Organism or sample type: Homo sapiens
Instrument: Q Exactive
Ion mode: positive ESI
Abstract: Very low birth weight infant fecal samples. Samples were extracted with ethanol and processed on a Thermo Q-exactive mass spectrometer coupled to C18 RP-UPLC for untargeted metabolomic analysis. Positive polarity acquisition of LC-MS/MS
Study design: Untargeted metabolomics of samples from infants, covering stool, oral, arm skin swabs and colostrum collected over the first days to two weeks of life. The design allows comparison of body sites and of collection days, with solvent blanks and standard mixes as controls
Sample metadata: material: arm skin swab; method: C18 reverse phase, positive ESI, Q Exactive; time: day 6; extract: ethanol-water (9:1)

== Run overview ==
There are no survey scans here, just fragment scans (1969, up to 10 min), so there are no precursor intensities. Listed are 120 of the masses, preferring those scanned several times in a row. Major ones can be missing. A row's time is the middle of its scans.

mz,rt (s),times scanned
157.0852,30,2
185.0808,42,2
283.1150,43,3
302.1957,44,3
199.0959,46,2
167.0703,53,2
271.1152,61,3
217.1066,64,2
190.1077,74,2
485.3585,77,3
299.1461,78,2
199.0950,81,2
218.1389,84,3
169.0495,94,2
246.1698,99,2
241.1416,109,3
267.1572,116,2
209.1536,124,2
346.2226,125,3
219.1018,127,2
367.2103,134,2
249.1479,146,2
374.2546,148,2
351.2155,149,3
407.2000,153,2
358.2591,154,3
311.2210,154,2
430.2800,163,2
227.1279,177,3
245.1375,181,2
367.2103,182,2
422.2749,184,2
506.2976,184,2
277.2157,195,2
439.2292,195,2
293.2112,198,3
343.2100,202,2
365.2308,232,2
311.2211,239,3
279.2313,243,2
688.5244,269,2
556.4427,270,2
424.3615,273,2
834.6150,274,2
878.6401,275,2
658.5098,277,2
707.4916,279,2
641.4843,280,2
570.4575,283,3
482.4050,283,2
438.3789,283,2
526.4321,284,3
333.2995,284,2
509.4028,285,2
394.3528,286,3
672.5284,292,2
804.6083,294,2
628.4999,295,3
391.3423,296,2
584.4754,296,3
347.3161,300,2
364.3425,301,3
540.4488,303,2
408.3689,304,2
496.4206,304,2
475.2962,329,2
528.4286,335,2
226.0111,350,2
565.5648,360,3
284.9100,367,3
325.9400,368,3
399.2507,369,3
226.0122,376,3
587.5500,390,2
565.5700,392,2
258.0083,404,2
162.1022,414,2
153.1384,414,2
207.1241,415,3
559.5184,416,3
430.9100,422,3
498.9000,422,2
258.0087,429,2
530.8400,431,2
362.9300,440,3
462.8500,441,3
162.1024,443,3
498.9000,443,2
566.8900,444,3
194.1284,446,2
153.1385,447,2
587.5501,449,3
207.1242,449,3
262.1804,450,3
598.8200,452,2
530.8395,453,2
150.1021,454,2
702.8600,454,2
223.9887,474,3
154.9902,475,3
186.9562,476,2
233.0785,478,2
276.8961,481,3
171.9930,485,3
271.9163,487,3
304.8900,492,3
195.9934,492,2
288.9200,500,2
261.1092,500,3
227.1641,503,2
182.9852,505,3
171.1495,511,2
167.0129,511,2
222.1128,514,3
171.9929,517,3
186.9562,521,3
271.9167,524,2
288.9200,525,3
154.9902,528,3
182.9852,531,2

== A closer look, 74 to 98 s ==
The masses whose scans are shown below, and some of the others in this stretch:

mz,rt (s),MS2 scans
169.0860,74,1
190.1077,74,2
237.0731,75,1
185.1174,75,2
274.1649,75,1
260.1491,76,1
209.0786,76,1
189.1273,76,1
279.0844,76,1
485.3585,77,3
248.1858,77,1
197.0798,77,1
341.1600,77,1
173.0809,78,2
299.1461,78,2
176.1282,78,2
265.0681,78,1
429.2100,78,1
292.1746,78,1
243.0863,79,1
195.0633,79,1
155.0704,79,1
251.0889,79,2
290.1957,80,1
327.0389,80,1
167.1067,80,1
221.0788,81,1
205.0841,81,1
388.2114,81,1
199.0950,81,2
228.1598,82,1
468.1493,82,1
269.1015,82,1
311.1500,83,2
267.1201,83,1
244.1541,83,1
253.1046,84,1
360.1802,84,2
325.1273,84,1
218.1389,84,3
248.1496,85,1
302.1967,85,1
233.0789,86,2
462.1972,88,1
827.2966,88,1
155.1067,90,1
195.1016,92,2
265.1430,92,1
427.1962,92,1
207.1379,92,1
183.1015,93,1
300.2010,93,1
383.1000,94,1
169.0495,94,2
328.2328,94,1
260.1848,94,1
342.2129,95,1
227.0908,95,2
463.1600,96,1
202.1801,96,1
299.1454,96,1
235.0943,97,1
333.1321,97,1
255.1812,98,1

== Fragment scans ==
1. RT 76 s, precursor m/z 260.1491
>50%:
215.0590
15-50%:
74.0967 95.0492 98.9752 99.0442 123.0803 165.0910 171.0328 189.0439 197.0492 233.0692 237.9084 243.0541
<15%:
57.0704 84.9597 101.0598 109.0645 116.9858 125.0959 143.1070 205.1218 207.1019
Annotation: Best ion formula, uncertain: C12H22NO5+. This scan alone may not settle the call. Some main peaks are unassigned, so the spectrum may be mixed.

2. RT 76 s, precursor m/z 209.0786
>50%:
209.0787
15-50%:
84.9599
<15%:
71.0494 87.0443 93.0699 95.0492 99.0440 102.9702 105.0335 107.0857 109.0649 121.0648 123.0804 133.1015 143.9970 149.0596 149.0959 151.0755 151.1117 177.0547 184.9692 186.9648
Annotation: Best ion formula, uncertain: C9H14NaO4+.
Fragment ions:
  71.0494 C4H7O+
  87.0443 C4H7O2+
  93.0699 C7H9+
  95.0492 C6H7O+
  99.0440 C5H7O2+
  105.0335 C7H5O+
  107.0857 C8H11+
  109.0649 C7H9O+
  121.0648 C8H9O+
  123.0804 C8H11O+
  149.0596 C9H9O2+
  151.0755 C9H11O2+
  209.0787 C9H14NaO4+ (precursor)

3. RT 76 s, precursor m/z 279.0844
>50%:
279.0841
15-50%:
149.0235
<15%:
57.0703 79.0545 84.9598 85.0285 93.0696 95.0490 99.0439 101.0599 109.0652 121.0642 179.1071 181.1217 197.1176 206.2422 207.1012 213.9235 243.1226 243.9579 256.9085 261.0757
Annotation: Likely formula C12H16O6 ([M+Na]+, ion C12H16NaO6+). This scan alone may not settle the call.
Fragment ions:
  57.0703 C4H9+
  79.0545 C6H7+
  85.0285 C4H5O2+
  93.0696 C7H9+
  95.0490 C6H7O+
  99.0439 C5H7O2+
  101.0599 C5H9O2+
  109.0652 C7H9O+
  121.0642 C8H9O+
  149.0235 C8H5O3+
  279.0841 C12H16NaO6+ (precursor)

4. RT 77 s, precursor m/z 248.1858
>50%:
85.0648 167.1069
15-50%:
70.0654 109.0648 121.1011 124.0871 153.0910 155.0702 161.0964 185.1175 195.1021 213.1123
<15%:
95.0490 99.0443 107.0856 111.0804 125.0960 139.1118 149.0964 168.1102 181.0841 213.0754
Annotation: Likely formula C12H22O4 ([M+NH4]+, ion C12H26NO4+).
Fragment ions:
  85.0648 C5H9O+
  95.0490 C6H7O+
  99.0443 C5H7O2+
  107.0856 C8H11+
  109.0648 C7H9O+
  111.0804 C7H11O+
  121.1011 C9H13+
  125.0960 C8H13O+
  139.1118 C9H15O+
  149.0964 C10H13O+
  153.0910 C9H13O2+
  167.1069 C10H15O2+
  185.1175 C10H17O3+

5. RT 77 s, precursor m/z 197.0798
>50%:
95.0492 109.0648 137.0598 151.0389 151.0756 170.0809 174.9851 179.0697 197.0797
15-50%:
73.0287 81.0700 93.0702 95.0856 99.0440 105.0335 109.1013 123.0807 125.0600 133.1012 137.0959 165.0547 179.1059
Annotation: Likely formula C10H12O4 ([M+H]+, ion C10H13O4+).
Fragment ions:
  73.0287 C3H5O2+
  81.0700 C6H9+
  93.0702 C7H9+
  95.0492 C6H7O+
  95.0856 C7H11+
  99.0440 C5H7O2+
  105.0335 C7H5O+
  109.0648 C7H9O+
  109.1013 C8H13+
  123.0807 C8H11O+
  125.0600 C7H9O2+
  137.0598 C8H9O2+
  151.0389 C8H7O3+
  151.0756 C9H11O2+
  165.0547 C9H9O3+
  179.0697 C10H11O3+
  197.0797 C10H13O4+ (precursor)

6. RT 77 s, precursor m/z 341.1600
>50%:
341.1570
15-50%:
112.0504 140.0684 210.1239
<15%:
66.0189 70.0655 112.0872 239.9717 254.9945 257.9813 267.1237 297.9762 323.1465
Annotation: By mass alone: 112.0504 C4H6N3O+, 70.0655 C4H8N+. Candidate ion formulas, none certain: C18H21N4O3+, score 0.21.

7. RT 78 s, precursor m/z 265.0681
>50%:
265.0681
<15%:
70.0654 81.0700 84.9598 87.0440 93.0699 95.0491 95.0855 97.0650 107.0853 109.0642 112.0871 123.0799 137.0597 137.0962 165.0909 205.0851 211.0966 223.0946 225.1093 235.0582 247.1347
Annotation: Losses from the precursor: CH2O to 235.0582. By mass alone: 137.0962 C9H13O+, 107.0853 C8H11+, 97.0650 C6H9O+, 95.0855 C7H11+, 93.0699 C7H9+, 87.0440 C4H7O2+, 81.0700 C6H9+, 70.0654 C4H8N+.

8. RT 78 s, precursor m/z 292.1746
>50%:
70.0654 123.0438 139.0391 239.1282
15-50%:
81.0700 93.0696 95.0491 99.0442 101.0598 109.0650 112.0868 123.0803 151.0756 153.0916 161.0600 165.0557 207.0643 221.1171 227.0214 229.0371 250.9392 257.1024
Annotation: Best ion formula, uncertain: C13H26NO6+. This scan alone may not settle the call.
Fragment ions:
  70.0654 C4H8N+
  81.0700 C6H9+
  93.0696 C7H9+
  95.0491 C6H7O+
  99.0442 C5H7O2+
  101.0598 C5H9O2+
  109.0650 C7H9O+
  123.0438 C7H7O2+
  123.0803 C8H11O+
  139.0391 C7H7O3+
  151.0756 C9H11O2+
  153.0916 C9H13O2+
  161.0600 C10H9O2+
  221.1171 C13H17O3+
  239.1282 C13H19O4+

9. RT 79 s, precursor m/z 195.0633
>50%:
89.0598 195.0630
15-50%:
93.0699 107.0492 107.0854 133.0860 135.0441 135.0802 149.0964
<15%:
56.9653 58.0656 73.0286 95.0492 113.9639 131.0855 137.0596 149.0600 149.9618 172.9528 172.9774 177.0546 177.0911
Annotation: Best ion formula, uncertain: C8H12NaO4+. This scan alone may not settle the call.
Fragment ions:
  73.0286 C3H5O2+
  89.0598 C4H9O2+
  93.0699 C7H9+
  95.0492 C6H7O+
  107.0492 C7H7O+
  135.0441 C8H7O2+
  137.0596 C8H9O2+
  195.0630 C8H12NaO4+ (precursor)

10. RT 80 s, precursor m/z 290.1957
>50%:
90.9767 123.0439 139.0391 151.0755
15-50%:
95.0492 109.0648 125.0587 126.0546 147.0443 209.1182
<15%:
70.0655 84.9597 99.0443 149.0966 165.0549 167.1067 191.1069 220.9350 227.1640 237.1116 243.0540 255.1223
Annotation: Best ion formula, uncertain: C14H28NO5+.
Fragment ions:
  70.0655 C4H8N+
  95.0492 C6H7O+
  99.0443 C5H7O2+
  109.0648 C7H9O+
  123.0439 C7H7O2+
  126.0546 C6H8NO2+
  139.0391 C7H7O3+
  147.0443 C9H7O2+
  149.0966 C10H13O+
  151.0755 C9H11O2+
  191.1069 C12H15O2+
  209.1182 C12H17O3+
  227.1640 C13H23O3+

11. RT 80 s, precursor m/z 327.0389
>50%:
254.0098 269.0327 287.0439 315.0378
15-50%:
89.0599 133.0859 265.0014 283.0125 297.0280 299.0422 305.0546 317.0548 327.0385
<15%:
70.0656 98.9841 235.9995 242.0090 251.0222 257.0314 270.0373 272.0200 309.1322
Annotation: Losses from the precursor: CH2O to 297.0280. By mass alone: 89.0599 C4H9O2+, 70.0656 C4H8N+. Candidate ion formulas, none certain: C13H12ClN2O6+, score 0.21.

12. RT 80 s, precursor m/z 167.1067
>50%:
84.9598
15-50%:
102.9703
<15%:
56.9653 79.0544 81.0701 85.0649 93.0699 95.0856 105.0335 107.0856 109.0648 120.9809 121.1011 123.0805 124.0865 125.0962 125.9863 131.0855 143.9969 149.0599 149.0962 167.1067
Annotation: Likely formula C10H14O2 ([M+H]+, ion C10H15O2+). Some main peaks are unassigned, so the spectrum may be mixed.

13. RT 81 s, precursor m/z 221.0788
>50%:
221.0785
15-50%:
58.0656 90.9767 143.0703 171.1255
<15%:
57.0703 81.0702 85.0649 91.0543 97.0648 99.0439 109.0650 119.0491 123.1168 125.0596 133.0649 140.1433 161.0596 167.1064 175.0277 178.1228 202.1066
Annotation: Best ion formula, uncertain: C10H14NaO4+. This scan alone may not settle the call.

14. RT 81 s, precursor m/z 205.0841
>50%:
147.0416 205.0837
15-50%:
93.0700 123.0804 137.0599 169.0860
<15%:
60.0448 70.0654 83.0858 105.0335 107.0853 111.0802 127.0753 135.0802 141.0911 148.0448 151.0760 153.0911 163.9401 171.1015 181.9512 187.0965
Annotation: Best ion formula, uncertain: C10H14NaO3+.
Structure candidates for C10H14O3 [M+Na]+, most likely first:
  2,2,6-trimethyl-7,7a-dihydro-3aH-1,3-benzodioxol-4-one, CC1=CC(=O)C2OC(C)(C)OC2C1 (0.05)
  2,2-dimethyl-4,4a,8,8a-tetrahydro-1,3-benzodioxin-5-one, CC1(C)OCC2C(=O)C=CCC2O1 (0.04)
  2,2,3a-trimethyl-4,7a-dihydro-1,3-benzodioxol-5-one, CC1(C)OC2C=CC(=O)CC2(C)O1 (0.03)
  none of these (0.88)
Fragment ions:
  83.0858 C6H11+
  93.0700 C7H9+
  105.0335 C7H5O+
  107.0853 C8H11+
  111.0802 C7H11O+
  123.0804 C8H11O+
  127.0753 C7H11O2+
  135.0802 C9H11O+
  137.0599 C8H9O2+
  141.0911 C8H13O2+
  147.0416 C7H8NaO2+
  151.0760 C9H11O2+
  153.0911 C9H13O2+
  169.0860 C9H13O3+
  205.0837 C10H14NaO3+ (precursor)

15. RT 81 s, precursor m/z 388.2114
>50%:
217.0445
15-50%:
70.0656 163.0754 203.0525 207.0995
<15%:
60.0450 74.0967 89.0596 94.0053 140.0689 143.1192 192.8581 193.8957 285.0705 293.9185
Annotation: Best ion formula, uncertain: C22H30NO5+. This scan alone may not settle the call.

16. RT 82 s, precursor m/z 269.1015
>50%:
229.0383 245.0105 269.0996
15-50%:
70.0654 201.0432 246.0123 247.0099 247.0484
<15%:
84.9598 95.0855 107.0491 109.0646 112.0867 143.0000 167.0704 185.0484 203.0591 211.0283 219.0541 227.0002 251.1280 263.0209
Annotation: By mass alone: 112.0867 C5H10N3+, 95.0855 C7H11+, 70.0654 C4H8N+.

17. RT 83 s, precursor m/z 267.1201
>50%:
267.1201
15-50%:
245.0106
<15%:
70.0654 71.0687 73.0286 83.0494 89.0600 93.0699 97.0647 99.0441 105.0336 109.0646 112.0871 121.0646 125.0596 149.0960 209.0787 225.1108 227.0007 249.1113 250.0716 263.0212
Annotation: By mass alone: 73.0286 C3H5O2+, 70.0654 C4H8N+.

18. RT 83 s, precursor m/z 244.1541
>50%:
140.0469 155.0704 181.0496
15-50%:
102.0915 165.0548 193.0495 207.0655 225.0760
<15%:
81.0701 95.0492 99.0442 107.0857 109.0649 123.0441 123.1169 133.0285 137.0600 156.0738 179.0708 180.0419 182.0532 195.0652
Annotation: Best ion formula, uncertain: C12H22NO4+.
Fragment ions:
  81.0701 C6H9+
  95.0492 C6H7O+
  99.0442 C5H7O2+
  107.0857 C8H11+
  109.0649 C7H9O+
  123.0441 C7H7O2+
  123.1169 C9H15+
  133.0285 C8H5O2+
  140.0469 C7H8O3+•
  155.0704 C8H11O3+

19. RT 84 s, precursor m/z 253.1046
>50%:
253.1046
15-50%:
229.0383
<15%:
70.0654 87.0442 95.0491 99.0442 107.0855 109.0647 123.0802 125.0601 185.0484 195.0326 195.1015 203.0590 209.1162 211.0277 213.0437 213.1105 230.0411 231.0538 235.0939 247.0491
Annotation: Likely formula C11H18O5 ([M+Na]+, ion C11H18NaO5+).

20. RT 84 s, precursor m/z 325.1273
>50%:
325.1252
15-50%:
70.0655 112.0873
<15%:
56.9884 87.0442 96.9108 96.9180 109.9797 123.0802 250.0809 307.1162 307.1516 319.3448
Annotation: Losses from the precursor: H2O to 307.1162. By mass alone: 87.0442 C4H7O2+, 70.0655 C4H8N+.

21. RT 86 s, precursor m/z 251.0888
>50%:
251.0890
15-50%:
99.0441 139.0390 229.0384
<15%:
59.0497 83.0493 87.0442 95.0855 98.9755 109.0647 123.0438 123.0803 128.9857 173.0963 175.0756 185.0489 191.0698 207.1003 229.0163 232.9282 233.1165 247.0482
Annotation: Likely formula C11H16O5 ([M+Na]+, ion C11H16NaO5+).
Fragment ions:
  59.0497 C3H7O+
  83.0493 C5H7O+
  87.0442 C4H7O2+
  95.0855 C7H11+
  99.0441 C5H7O2+
  109.0647 C7H9O+
  123.0438 C7H7O2+
  123.0803 C8H11O+
  139.0390 C7H7O3+
  175.0756 C11H11O2+
  191.0698 C11H11O3+
  207.1003 C10H16NaO3+
  251.0890 C11H16NaO5+ (precursor)

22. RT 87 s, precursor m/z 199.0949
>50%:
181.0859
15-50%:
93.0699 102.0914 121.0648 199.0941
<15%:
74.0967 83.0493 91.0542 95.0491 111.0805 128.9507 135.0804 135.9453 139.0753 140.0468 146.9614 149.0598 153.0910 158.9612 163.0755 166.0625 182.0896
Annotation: Likely formula C10H14O4 ([M+H]+, ion C10H15O4+).
Fragment ions:
  83.0493 C5H7O+
  91.0542 C7H7+
  93.0699 C7H9+
  95.0491 C6H7O+
  111.0805 C7H11O+
  121.0648 C8H9O+
  135.0804 C9H11O+
  139.0753 C8H11O2+
  149.0598 C9H9O2+
  153.0910 C9H13O2+
  163.0755 C10H11O2+
  166.0625 C9H10O3+•
  181.0859 C10H13O3+

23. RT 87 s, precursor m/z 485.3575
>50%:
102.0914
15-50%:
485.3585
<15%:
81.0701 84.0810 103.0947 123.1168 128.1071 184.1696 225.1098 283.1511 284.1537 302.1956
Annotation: Likely CC1(C)CC(OC(=O)CCC(=O)OC2CC(C)(C)N(CCO)C(C)(C)C2)CC(C)(C)N1CCO (C26H48N2O6, [M+H]+). Likely class: Piperidines.
Structure candidates for C26H48N2O6 [M+H]+, most likely first:
  CC1(C)CC(OC(=O)CCC(=O)OC2CC(C)(C)N(CCO)C(C)(C)C2)CC(C)(C)N1CCO (0.71)
  CCON1C(C)(C)CC(OC(=O)CCC(=O)OC2CC(C)(C)N(OCC)C(C)(C)C2)CC1(C)C (0.04)
  none of these (0.25)
Fragment ions:
  102.0914 C5H12NO+
  123.1168 C9H15+
  128.1071 C7H14NO+
  184.1696 C11H22NO+ from *C1CC(C)(C)N(CCO)C(C)(C)C1
  302.1956 C15H28NO5+ from *OC(=O)CCC(=O)OC1CC(C)(C)N(CCO)C(C)(C)C1
  485.3585 C26H49N2O6+ (precursor)

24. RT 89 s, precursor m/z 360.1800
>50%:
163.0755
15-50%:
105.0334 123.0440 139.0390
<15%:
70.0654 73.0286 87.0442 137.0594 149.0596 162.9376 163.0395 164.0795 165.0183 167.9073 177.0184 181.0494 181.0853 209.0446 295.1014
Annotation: Likely formula C20H22O5 ([M+NH4]+, ion C20H26NO5+).
Structure candidates for C20H22O5 [M+NH4]+, most likely first:
  Di(propylene glycol) dibenzoate, CC(COCC(C)OC(=O)c1ccccc1)OC(=O)c1ccccc1 (0.09)
  Nodulisporin F, CCCC(=O)c1c(O)ccc(C2CC(C)Oc3cccc(O)c32)c1O (0.05)
  none of these (0.86)
Fragment ions:
  73.0286 C3H5O2+
  87.0442 C4H7O2+
  105.0334 C7H5O+
  123.0440 C7H7O2+
  137.0594 C8H9O2+
  139.0390 C7H7O3+
  149.0596 C9H9O2+
  163.0395 C9H7O3+
  163.0755 C10H11O2+
  177.0184 C9H5O4+
  181.0494 C9H9O4+
  181.0853 C10H13O3+
  209.0446 C10H9O5+

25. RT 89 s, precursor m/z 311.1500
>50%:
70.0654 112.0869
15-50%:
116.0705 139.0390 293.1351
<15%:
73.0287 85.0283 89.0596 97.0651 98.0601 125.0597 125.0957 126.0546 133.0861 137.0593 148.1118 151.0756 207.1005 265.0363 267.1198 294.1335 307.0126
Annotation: By mass alone: 133.0861 C6H13O3+, 116.0705 C5H10NO2+, 112.0869 C5H10N3+, 89.0596 C4H9O2+, 85.0283 C4H5O2+, 73.0287 C3H5O2+, 70.0654 C4H8N+.

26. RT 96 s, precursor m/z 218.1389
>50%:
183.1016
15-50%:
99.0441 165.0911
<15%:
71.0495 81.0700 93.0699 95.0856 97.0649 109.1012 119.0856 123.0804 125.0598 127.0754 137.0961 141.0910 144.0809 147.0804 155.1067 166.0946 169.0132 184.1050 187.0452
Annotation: Likely formula C10H16O4 ([M+NH4]+, ion C10H20NO4+).
Structure candidates for C10H16O4 [M+NH4]+, most likely first:
  6,9-dioxo-decanoic acid, CC(=O)CCC(=O)CCCCC(=O)O (0.18)
  none of these (0.82)
Fragment ions:
  99.0441 C5H7O2+
  119.0856 C9H11+
  123.0804 C8H11O+
  127.0754 C7H11O2+
  137.0961 C9H13O+
  141.0910 C8H13O2+
  155.1067 C9H15O2+
  165.0911 C10H13O2+
  183.1016 C10H15O3+

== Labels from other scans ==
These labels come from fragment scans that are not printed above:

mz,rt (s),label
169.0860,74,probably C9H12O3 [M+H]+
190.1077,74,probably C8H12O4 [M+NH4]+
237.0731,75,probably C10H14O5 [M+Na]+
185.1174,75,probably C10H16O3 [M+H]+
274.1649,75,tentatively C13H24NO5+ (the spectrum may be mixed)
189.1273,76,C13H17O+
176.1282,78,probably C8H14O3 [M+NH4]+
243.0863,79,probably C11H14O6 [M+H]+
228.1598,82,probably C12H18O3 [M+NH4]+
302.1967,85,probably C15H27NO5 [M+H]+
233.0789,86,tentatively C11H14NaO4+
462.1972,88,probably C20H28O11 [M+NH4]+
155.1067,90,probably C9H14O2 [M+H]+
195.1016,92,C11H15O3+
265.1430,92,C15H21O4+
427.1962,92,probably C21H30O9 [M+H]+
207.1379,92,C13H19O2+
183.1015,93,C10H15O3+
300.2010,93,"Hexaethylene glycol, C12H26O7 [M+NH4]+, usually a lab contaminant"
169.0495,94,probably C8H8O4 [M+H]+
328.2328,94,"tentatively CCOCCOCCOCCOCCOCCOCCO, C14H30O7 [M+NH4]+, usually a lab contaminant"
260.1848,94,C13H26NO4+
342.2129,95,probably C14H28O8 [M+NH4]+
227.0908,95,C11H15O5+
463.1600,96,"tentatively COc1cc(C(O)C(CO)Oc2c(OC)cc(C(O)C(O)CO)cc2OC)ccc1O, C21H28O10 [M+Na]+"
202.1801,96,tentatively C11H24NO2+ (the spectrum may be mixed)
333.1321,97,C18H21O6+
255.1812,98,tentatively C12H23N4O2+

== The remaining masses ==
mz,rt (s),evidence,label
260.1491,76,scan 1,tentatively C12H22NO5+ (the spectrum may be mixed)
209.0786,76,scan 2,tentatively C9H14NaO4+
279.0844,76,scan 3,probably C12H16O6 [M+Na]+
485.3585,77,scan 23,"likely CC1(C)CC(OC(=O)CCC(=O)OC2CC(C)(C)N(CCO)C(C)(C)C2)CC(C)(C)N1CCO, C26H48N2O6 [M+H]+, usually a lab contaminant"
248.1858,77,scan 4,probably C12H22O4 [M+NH4]+
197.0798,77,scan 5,probably C10H12O4 [M+H]+
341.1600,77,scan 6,not assigned
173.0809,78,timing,probably [M+H]+ of the molecule that gives 190.1077 (C8H12O4)
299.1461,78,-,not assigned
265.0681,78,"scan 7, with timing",probably [M+Na]+ of the molecule that gives 243.0863 (C11H14O6)
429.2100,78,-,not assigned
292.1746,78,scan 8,tentatively C13H26NO6+
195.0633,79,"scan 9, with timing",probably [M+Na]+ of the molecule that gives 190.1077 (C8H12O4)
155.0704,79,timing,probably [M+H-H2O]+ of the molecule that gives 190.1077 (C8H12O4)
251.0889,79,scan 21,probably C11H16O5 [M+Na]+
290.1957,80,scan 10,tentatively C14H28NO5+
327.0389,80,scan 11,not assigned
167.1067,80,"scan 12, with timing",probably [M+H-H2O]+ of the molecule that gives 185.1174 (C10H16O3)
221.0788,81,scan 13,tentatively C10H14NaO4+
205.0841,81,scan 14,tentatively C10H14NaO3+
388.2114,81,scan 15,tentatively C22H30NO5+
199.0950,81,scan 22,probably C10H14O4 [M+H]+
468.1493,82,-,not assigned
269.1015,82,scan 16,not assigned
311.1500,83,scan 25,not assigned
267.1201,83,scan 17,not assigned
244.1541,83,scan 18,tentatively C12H22NO4+
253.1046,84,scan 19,probably C11H18O5 [M+Na]+
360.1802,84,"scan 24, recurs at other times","probably C20H22O5 [M+NH4]+ (perhaps background, or a peak's tail)"
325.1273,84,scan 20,not assigned
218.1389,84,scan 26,probably C10H16O4 [M+NH4]+
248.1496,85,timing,probably [M+NH4]+ of the molecule that gives 253.1046 (C11H18O5)
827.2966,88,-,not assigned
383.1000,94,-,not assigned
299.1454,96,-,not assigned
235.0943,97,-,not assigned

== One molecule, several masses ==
- At 74 s, 4 masses probably come from one molecule, C8H12O4: 190.1077 [M+NH4]+, 173.0809 [M+H]+, 195.0633 [M+Na]+ and 155.0704 [M+H-H2O]+.
- At 75 s, 2 masses probably come from one molecule, C10H16O3: 185.1174 [M+H]+ and 167.1067 [M+H-H2O]+.
- At 79 s, 2 masses probably come from one molecule, C11H14O6: 243.0863 [M+H]+ and 265.0681 [M+Na]+.
- At 84 s, 2 masses probably come from one molecule, C11H18O5: 253.1046 [M+Na]+ and 248.1496 [M+NH4]+.